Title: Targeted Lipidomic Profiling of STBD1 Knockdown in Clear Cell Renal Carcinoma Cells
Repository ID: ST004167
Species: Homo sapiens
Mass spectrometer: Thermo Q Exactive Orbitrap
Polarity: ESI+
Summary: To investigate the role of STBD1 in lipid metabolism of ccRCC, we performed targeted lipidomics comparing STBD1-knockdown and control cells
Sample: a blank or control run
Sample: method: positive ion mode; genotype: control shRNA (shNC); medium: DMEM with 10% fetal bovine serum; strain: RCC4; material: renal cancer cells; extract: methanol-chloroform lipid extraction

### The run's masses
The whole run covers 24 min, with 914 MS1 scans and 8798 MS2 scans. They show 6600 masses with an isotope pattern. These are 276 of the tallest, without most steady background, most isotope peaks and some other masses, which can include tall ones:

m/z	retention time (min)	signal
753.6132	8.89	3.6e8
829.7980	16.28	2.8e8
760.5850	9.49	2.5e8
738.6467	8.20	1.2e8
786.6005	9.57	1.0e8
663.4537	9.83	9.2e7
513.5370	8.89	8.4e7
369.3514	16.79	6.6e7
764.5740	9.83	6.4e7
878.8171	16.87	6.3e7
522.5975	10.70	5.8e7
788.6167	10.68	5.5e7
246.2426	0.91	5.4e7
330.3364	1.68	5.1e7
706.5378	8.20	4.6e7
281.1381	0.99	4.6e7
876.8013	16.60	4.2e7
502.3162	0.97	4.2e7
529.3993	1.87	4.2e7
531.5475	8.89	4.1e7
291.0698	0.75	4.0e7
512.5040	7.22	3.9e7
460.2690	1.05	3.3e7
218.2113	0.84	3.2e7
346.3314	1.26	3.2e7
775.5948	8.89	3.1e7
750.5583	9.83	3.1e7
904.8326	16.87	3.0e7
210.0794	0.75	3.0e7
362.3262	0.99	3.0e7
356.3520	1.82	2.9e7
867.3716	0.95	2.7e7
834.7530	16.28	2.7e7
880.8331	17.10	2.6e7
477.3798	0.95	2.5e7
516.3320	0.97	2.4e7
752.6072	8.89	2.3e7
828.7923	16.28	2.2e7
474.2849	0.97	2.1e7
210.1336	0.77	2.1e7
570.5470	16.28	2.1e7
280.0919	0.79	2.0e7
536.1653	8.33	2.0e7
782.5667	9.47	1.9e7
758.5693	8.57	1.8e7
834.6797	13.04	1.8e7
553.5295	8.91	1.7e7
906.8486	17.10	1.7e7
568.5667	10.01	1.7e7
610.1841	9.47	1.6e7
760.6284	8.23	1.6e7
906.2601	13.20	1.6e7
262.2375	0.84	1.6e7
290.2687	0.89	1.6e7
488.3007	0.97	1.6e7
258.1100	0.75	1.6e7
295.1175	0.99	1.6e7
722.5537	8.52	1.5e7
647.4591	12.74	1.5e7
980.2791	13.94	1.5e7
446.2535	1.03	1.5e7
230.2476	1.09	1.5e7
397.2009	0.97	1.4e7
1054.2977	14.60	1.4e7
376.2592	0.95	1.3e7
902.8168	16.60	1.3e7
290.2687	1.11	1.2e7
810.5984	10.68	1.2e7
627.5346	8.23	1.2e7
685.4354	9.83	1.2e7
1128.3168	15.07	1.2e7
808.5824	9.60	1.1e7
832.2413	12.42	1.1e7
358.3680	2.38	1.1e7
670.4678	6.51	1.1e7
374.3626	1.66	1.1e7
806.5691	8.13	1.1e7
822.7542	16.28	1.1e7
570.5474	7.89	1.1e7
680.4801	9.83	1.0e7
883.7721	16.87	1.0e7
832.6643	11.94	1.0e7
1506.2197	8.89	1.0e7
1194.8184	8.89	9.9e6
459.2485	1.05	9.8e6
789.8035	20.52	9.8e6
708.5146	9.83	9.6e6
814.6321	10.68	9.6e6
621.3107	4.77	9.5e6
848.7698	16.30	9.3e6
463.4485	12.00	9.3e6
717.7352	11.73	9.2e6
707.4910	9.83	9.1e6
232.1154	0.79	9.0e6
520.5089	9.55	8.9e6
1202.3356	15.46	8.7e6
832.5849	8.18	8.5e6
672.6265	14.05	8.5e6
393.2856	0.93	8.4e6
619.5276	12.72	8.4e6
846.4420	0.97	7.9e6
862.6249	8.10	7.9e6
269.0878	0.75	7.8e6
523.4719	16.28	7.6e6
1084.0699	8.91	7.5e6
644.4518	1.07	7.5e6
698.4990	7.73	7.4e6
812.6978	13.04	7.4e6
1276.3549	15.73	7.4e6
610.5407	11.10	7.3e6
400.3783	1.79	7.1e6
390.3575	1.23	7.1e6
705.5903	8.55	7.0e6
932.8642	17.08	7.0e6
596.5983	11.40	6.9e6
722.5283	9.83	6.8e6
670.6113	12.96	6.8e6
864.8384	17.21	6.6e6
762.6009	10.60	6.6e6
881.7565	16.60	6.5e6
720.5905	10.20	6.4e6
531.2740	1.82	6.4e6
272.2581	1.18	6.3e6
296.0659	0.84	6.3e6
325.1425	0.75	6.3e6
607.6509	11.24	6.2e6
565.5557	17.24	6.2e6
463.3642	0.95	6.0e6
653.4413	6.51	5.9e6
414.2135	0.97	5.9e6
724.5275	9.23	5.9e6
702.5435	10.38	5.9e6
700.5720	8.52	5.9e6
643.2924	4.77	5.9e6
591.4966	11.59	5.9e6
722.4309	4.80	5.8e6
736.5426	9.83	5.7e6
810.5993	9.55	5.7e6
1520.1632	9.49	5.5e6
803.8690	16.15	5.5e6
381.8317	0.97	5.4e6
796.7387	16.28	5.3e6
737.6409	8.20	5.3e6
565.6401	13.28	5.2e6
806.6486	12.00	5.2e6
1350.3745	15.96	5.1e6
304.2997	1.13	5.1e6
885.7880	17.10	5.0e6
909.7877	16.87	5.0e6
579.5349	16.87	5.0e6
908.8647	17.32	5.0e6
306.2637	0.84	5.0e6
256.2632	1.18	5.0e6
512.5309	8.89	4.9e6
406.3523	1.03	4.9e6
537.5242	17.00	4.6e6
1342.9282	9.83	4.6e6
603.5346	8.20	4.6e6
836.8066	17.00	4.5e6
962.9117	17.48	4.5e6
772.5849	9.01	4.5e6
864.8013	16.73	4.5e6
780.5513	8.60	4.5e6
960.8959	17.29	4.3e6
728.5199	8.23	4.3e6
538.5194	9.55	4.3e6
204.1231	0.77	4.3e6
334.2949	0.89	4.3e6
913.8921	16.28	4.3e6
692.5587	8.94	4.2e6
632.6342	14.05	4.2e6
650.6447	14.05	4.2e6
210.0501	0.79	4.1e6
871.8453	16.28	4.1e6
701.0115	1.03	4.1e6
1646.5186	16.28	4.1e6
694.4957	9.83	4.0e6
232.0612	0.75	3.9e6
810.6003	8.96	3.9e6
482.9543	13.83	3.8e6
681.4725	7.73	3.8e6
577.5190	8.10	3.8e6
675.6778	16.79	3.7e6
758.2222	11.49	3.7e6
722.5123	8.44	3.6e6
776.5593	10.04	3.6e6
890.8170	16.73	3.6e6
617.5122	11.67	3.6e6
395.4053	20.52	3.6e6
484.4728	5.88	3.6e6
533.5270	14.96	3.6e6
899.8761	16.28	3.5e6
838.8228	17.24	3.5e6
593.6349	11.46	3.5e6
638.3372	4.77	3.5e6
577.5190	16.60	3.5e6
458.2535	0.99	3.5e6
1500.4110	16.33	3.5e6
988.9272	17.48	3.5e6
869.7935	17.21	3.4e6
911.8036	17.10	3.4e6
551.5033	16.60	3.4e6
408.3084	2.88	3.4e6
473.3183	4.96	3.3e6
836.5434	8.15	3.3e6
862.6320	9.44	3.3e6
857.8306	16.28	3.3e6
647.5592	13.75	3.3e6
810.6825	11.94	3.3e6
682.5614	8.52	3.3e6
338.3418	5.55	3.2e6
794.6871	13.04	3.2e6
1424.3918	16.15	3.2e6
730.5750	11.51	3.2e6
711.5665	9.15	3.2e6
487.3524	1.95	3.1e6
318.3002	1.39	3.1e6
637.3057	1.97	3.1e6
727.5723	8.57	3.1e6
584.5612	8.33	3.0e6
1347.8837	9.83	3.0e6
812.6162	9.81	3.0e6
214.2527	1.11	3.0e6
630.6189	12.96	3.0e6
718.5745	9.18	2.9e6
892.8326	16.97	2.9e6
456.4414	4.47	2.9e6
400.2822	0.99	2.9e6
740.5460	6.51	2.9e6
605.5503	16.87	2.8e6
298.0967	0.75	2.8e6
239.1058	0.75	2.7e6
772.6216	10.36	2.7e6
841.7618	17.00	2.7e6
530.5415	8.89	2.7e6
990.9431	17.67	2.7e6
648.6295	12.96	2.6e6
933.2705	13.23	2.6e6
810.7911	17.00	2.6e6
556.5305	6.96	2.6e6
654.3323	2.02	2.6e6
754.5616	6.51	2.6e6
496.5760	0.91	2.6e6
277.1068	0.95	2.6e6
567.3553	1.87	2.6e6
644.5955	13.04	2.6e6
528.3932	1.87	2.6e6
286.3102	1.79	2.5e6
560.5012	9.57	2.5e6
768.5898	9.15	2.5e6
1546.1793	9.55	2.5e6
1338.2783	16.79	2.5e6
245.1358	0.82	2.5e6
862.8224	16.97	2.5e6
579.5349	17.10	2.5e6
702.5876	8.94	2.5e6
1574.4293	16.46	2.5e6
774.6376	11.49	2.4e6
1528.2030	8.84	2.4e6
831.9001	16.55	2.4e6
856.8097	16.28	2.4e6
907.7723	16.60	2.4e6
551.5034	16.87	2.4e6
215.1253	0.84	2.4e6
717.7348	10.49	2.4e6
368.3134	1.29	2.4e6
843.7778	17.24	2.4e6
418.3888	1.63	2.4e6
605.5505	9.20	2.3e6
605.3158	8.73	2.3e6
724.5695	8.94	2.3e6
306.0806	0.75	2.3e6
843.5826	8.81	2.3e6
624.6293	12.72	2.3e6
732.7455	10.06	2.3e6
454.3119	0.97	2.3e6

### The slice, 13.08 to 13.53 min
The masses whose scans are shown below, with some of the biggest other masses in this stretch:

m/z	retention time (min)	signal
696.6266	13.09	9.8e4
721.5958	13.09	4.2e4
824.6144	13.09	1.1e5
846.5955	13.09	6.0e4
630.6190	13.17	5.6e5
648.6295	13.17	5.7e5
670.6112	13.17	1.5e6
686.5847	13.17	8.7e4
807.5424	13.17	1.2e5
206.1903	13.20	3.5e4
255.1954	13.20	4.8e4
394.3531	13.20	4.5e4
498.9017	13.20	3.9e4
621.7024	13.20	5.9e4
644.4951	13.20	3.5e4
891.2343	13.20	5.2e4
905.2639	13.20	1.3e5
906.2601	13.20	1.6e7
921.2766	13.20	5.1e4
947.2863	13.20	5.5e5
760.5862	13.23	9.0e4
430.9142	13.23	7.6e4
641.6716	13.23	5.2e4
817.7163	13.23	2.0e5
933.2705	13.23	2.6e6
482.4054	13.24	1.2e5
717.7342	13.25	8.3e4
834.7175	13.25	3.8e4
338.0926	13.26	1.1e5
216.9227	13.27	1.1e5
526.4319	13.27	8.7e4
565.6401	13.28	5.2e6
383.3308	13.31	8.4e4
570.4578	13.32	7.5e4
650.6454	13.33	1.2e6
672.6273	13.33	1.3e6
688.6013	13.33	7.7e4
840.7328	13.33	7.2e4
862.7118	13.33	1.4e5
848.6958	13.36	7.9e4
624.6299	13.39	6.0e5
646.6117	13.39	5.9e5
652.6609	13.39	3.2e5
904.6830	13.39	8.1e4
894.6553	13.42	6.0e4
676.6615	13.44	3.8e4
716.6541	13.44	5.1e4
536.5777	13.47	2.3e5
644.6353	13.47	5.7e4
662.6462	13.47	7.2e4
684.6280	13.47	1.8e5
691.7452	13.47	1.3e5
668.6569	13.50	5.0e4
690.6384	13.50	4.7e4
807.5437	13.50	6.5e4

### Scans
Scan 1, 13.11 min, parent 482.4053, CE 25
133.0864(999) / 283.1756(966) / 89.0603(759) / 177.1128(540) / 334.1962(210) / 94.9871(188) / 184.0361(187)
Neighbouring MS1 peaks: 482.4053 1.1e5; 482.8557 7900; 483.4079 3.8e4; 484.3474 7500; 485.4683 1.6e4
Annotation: C25H56NO7+; most likely C25H52O7 as [M+NH4]+. No structure assigned. Confidence 0.91. Class: Organooxygen compounds.
Peaks:
- m/z 283.1756 C12H27O7+
Structure candidates for C25H52O7 [M+NH4]+, most likely first:
- CCCCCCCCCCCCCOCCOCCOCCOCCOCCOCCO (0.28)
- CCCCCCCCCCCC(C)OCCOCCOCCOCCOCCOCCO (in silico) (0.06)
- something else (0.66)

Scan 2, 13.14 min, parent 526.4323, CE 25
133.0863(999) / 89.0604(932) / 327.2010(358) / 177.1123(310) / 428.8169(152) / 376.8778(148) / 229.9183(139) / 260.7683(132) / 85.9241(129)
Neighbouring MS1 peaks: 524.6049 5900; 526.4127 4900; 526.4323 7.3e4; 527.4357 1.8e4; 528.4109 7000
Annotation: C27H60NO8+; most likely C27H56O8 as [M+NH4]+. No structure assigned. Confidence 0.96.
Structure candidates for C27H56O8 [M+NH4]+, most likely first:
- CCCCCCCCCCCCCOCCOCCOCCOCCOCCOCCOCCO (0.19)
- CCCCCCCCCCCC(C)OCCOCCOCCOCCOCCOCCOCCO (in silico) (0.10)
- something else (0.71)

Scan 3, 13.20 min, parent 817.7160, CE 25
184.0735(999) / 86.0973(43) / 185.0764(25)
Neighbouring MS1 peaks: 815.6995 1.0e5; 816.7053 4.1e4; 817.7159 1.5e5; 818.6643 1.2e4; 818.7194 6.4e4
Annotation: Lipid: SM 42:0;O2 (C47H97N2O6P, [M+H]+).
Peaks:
- m/z 184.0735 C5H15NO4P+
- m/z 86.0973 C5H12N+

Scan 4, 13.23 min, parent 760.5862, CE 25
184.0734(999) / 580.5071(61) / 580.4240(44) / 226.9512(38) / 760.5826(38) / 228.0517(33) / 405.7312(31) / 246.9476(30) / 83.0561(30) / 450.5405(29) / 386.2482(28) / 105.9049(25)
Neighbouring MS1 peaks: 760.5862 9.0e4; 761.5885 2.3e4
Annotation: Lipid: PC 34:1 (C42H82NO8P, [M+H]+).
Peaks:
- m/z 760.5826 C42H83NO8P+ (precursor)
- m/z 580.5071 C32H71NO5P+
- m/z 184.0734 C5H15NO4P+

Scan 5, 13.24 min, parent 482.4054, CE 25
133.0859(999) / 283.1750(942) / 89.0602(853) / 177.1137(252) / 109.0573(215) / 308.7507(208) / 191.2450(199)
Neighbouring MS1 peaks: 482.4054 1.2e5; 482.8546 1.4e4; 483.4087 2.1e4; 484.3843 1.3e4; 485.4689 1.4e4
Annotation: C25H56NO7+; most likely C25H52O7 as [M+NH4]+. No structure assigned. Confidence 0.91.
Structure candidates for C25H52O7 [M+NH4]+, most likely first:
- CCCCCCCCCCCCCOCCOCCOCCOCCOCCOCCO (0.28)
- CCCCCCCCCCCC(C)OCCOCCOCCOCCOCCOCCO (in silico) (0.06)
- something else (0.66)

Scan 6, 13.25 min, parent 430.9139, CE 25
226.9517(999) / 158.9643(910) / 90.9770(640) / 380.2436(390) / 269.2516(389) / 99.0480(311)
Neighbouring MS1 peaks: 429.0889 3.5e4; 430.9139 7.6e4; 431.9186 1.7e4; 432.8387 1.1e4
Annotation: Reads as salt cluster ion. Confidence 0.80.

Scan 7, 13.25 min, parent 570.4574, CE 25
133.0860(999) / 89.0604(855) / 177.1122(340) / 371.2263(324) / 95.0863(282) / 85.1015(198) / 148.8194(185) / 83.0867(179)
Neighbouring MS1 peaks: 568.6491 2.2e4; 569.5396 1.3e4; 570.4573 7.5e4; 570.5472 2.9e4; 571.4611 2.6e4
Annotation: C29H64NO9+; most likely C29H60O9 as [M+NH4]+. No structure assigned. Confidence 0.92. Class: Organooxygen compounds.
Peaks:
- m/z 177.1122 C8H17O4+
- m/z 133.0860 C6H13O3+
- m/z 95.0863 C7H11+
- m/z 89.0604 C4H9O2+
- m/z 85.1015 C6H13+
- m/z 83.0867 C6H11+
Structure candidates for C29H60O9 [M+NH4]+, most likely first:
- CCCCCCCCCCCC(C)OCCOCCOCCOCCOCCOCCOCCOCCO (0.26)
- CCCCCCCCCCCCCOCCOCCOCCOCCOCCOCCOCCOCCO (0.14)
- CCCCCCCCCCC(CC)OCCOCCOCCOCCOCCOCCOCCOCCO (in silico) (0.04)
- CCCCCCC(CCCCCC)OCCOCCOCCOCCOCCOCCOCCOCCO (in silico) (0.03)
- something else (0.53)

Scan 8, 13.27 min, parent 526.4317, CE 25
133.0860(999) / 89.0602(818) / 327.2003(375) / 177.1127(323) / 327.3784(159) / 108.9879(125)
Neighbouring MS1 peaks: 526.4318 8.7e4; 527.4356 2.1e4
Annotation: C27H60NO8+; most likely C27H56O8 as [M+NH4]+. No structure assigned. Confidence 0.97. Class: Organooxygen compounds.
Structure candidates for C27H56O8 [M+NH4]+, most likely first:
- CCCCCCCCCCCCCOCCOCCOCCOCCOCCOCCOCCO (0.19)
- CCCCCCCCCCCC(C)OCCOCCOCCOCCOCCOCCOCCO (in silico) (0.10)
- something else (0.71)

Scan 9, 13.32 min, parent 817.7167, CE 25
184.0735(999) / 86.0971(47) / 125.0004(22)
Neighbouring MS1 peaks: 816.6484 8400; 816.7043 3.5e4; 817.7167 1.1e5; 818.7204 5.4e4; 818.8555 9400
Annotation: Level 3: SM 42:0;O2 | C47H97N2O6P | [M+H]+.
Peaks:
- m/z 184.0735 C5H15NO4P+
- m/z 86.0971 C5H12N+

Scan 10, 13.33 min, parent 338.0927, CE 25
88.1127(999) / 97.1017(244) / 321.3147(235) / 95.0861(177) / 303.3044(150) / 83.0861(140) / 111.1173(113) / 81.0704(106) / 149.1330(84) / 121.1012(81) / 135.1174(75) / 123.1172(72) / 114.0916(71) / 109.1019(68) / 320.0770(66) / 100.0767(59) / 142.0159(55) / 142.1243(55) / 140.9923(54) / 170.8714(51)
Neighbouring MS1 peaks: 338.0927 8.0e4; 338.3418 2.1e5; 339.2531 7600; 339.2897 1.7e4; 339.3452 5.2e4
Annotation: Low-mass fragments fit 135.1174 C10H15+, 123.1172 C9H15+, 121.1012 C9H13+, 114.0916 C6H12NO+, 111.1173 C8H15+, 109.1019 C8H13+, 100.0767 C5H10NO+, 97.1017 C7H13+, 95.0861 C7H11+, 88.1127 C5H14N+, 83.0861 C6H11+, 81.0704 C6H9+. The spectrum may be mixed.

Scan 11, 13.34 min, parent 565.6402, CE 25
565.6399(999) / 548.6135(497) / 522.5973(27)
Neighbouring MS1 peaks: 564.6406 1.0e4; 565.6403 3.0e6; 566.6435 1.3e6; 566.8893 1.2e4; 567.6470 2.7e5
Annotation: C38H81N2+; most likely C38H80N2 as [M+H]+. No structure assigned.

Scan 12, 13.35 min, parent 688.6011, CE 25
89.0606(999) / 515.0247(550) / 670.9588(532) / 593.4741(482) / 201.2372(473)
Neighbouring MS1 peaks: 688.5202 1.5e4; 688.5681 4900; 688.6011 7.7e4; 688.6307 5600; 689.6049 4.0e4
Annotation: Ion formula C42H83KNO3+; adduct and structure open. This ion alone may not settle the call. Much of the strong signal is not assigned to this ion.

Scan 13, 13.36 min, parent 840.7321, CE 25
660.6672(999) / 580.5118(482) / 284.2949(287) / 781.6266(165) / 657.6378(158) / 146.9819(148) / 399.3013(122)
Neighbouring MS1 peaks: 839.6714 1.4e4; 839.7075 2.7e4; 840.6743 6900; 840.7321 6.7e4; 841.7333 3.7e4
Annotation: A weak lead: HexCer 44:1;O2, C50H97NO8, [M+H]+.

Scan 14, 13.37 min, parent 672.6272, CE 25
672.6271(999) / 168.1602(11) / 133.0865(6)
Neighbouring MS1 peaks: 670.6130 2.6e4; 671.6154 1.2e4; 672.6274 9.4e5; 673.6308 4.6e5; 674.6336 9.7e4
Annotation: Elutes with scan 12, and the two masses fit one molecule, C42H83NO3, as [M+K]+ there and [M+Na]+ here. So this ion is probably C42H83NNaO3+.

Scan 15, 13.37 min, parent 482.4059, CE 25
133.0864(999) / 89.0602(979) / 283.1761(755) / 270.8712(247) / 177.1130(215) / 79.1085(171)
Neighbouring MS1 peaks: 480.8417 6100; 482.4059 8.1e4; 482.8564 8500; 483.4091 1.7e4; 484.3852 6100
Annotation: C25H56NO7+; most likely C25H52O7 as [M+NH4]+. No structure assigned. Confidence 0.92.
Peaks:
- m/z 283.1761 C12H27O7+
Structure candidates for C25H52O7 [M+NH4]+, most likely first:
- CCCCCCCCCCCCCOCCOCCOCCOCCOCCOCCO (0.28)
- CCCCCCCCCCCC(C)OCCOCCOCCOCCOCCOCCO (in silico) (0.06)
- something else (0.66)

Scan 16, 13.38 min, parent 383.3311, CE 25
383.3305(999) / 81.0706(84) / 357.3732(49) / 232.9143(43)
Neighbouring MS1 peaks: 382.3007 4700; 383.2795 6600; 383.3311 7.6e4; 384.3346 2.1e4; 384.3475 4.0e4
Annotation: Tentative composition C27H43O+.

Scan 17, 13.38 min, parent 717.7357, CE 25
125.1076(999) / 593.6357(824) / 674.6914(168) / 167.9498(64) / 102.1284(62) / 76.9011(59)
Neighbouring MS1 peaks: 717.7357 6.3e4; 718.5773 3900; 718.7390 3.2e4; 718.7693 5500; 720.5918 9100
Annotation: Low-mass fragments fit 125.1076 C7H13N2+, 102.1284 C6H16N+. Candidate ion formulas, none certain: C46H93N4O+ 0.09.

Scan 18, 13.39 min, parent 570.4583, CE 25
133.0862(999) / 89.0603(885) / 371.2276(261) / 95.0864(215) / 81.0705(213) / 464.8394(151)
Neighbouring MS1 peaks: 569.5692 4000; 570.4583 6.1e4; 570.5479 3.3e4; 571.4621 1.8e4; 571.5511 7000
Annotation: C29H64NO9+; most likely C29H60O9 as [M+NH4]+. No structure assigned. Confidence 0.92. Class: Organooxygen compounds.
Peaks:
- m/z 133.0862 C6H13O3+
- m/z 95.0864 C7H11+
- m/z 89.0603 C4H9O2+
- m/z 81.0705 C6H9+
Structure candidates for C29H60O9 [M+NH4]+, most likely first:
- CCCCCCCCCCCC(C)OCCOCCOCCOCCOCCOCCOCCOCCO (0.26)
- CCCCCCCCCCCCCOCCOCCOCCOCCOCCOCCOCCOCCO (0.14)
- CCCCCCCCCCC(CC)OCCOCCOCCOCCOCCOCCOCCOCCO (in silico) (0.04)
- CCCCCCC(CCCCCC)OCCOCCOCCOCCOCCOCCOCCOCCO (in silico) (0.03)
- something else (0.53)

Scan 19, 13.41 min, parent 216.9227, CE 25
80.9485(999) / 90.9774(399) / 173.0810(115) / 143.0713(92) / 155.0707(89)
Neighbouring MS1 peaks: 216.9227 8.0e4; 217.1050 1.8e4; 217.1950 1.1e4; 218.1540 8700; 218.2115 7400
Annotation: Reads as inorganic or metal-containing ion. Confidence 0.65.

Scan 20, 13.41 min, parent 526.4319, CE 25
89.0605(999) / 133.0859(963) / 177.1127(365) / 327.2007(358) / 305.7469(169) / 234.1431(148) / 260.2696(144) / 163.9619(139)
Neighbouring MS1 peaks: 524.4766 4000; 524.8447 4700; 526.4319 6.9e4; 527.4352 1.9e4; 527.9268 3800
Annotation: C27H60NO8+; most likely C27H56O8 as [M+NH4]+. No structure assigned. Confidence 0.96. Class: Organooxygen compounds.
Structure candidates for C27H56O8 [M+NH4]+, most likely first:
- CCCCCCCCCCCCCOCCOCCOCCOCCOCCOCCOCCO (0.19)
- CCCCCCCCCCCC(C)OCCOCCOCCOCCOCCOCCOCCO (in silico) (0.10)
- something else (0.71)

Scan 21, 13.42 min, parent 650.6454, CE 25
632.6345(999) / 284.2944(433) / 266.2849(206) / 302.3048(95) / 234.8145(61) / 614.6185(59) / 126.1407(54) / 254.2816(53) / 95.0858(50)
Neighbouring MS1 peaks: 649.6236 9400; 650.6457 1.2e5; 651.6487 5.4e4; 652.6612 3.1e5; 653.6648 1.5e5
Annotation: Comes out with scan 12, and together they fit one molecule, C42H83NO3, as [M+K]+ there and [M+H]+ here. That would make the ion C42H84NO3+.

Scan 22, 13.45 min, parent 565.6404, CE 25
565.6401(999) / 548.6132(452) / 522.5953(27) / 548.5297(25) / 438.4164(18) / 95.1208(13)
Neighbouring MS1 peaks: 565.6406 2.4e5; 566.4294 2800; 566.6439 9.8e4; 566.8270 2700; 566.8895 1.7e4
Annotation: Ion formula C38H81N2+; adduct and structure open. A better scan would help confirm this.

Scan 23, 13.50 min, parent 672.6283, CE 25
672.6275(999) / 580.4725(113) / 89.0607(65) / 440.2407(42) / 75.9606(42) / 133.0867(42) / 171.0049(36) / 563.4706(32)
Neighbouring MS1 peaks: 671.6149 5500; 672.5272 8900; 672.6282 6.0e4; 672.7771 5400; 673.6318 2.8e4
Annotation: Appears at about the same time as scan 12, and the two masses fit one molecule, C42H83NO3, as [M+K]+ there and [M+Na]+ here. That would make the ion C42H83NNaO3+.

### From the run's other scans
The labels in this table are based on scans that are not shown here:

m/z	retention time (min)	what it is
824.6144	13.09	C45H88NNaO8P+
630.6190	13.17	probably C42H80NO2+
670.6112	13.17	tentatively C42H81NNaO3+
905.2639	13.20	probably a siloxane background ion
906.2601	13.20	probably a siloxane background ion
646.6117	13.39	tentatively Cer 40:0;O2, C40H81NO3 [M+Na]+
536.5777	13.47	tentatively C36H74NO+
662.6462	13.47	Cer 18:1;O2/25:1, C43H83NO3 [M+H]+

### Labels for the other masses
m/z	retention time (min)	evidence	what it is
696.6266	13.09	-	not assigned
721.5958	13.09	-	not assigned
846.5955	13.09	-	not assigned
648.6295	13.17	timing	probably [M+H]+ of the molecule that gives 670.6112 (tentatively C42H81NO3)
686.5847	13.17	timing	probably [M+K]+ of the molecule that gives 670.6112 (tentatively C42H81NO3)
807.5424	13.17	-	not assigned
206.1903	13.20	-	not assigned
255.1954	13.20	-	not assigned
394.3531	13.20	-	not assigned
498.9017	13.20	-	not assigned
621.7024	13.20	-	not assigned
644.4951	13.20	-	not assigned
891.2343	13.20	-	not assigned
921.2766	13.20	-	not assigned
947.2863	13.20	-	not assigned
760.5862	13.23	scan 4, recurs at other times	PC 34:1, C42H82NO8P [M+H]+ (perhaps background, or a peak's tail)
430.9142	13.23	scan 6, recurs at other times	probably a salt cluster ion (perhaps background, or a peak's tail)
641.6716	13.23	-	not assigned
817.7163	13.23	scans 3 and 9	SM 42:0;O2, C47H97N2O6P [M+H]+
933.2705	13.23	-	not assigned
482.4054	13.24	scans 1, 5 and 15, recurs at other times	probably C25H52O7 [M+NH4]+ (perhaps background, or a peak's tail)
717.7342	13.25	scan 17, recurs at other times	not assigned (perhaps background, or a peak's tail)
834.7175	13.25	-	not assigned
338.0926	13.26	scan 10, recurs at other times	not assigned (perhaps background, or a peak's tail)
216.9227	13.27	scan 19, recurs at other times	probably an inorganic or metal-containing ion (perhaps background, or a peak's tail)
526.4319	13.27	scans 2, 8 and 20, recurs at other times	probably C27H56O8 [M+NH4]+ (perhaps background, or a peak's tail)
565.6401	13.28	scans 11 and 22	probably C38H80N2 [M+H]+
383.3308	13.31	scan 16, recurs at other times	tentatively C27H43O+ (perhaps background, or a peak's tail)
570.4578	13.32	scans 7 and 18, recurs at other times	probably C29H60O9 [M+NH4]+ (perhaps background, or a peak's tail)
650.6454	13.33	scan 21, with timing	probably [M+H]+ of the molecule that gives 672.6273 (C42H83NO3)
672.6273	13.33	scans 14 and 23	probably C42H83NNaO3+, which with 650.6454 and 688.6013 fits [M+Na]+ of C42H83NO3
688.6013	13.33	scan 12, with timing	probably [M+K]+ of the molecule that gives 672.6273 (C42H83NO3)
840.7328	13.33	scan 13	tentatively HexCer 44:1;O2, C50H97NO8 [M+H]+
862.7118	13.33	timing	probably [M+Na]+ of the molecule that gives 840.7328 (tentatively HexCer 44:1;O2)
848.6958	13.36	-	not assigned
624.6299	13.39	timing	probably [M+H]+ of the molecule that gives 646.6117 (tentatively Cer 40:0;O2)
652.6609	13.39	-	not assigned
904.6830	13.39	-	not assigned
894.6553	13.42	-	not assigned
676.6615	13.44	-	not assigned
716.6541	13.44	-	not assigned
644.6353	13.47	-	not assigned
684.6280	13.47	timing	probably [M+Na]+ of the molecule that gives 662.6462 (Cer 18:1;O2/25:1)
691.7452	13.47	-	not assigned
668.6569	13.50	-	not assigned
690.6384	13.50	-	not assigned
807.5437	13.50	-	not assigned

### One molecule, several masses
- At 13.17 min, 3 masses probably come from one molecule, C42H81NO3: 670.6112 [M+Na]+, 648.6295 [M+H]+ and 686.5847 [M+K]+.
- At 13.33 min, 2 masses probably come from one molecule, tentatively HexCer 44:1;O2 (C50H97NO8): 840.7328 [M+H]+ and 862.7118 [M+Na]+.
- At 13.33 min, 3 masses probably come from one molecule, C42H83NO3: 672.6273 [M+Na]+, 650.6454 [M+H]+ and 688.6013 [M+K]+.
- At 13.39 min, 2 masses probably come from one molecule, tentatively Cer 40:0;O2 (C40H81NO3): 646.6117 [M+Na]+ and 624.6299 [M+H]+.
- At 13.47 min, 2 masses probably come from one molecule, Cer 18:1;O2/25:1 (C43H83NO3): 662.6462 [M+H]+ and 684.6280 [M+Na]+.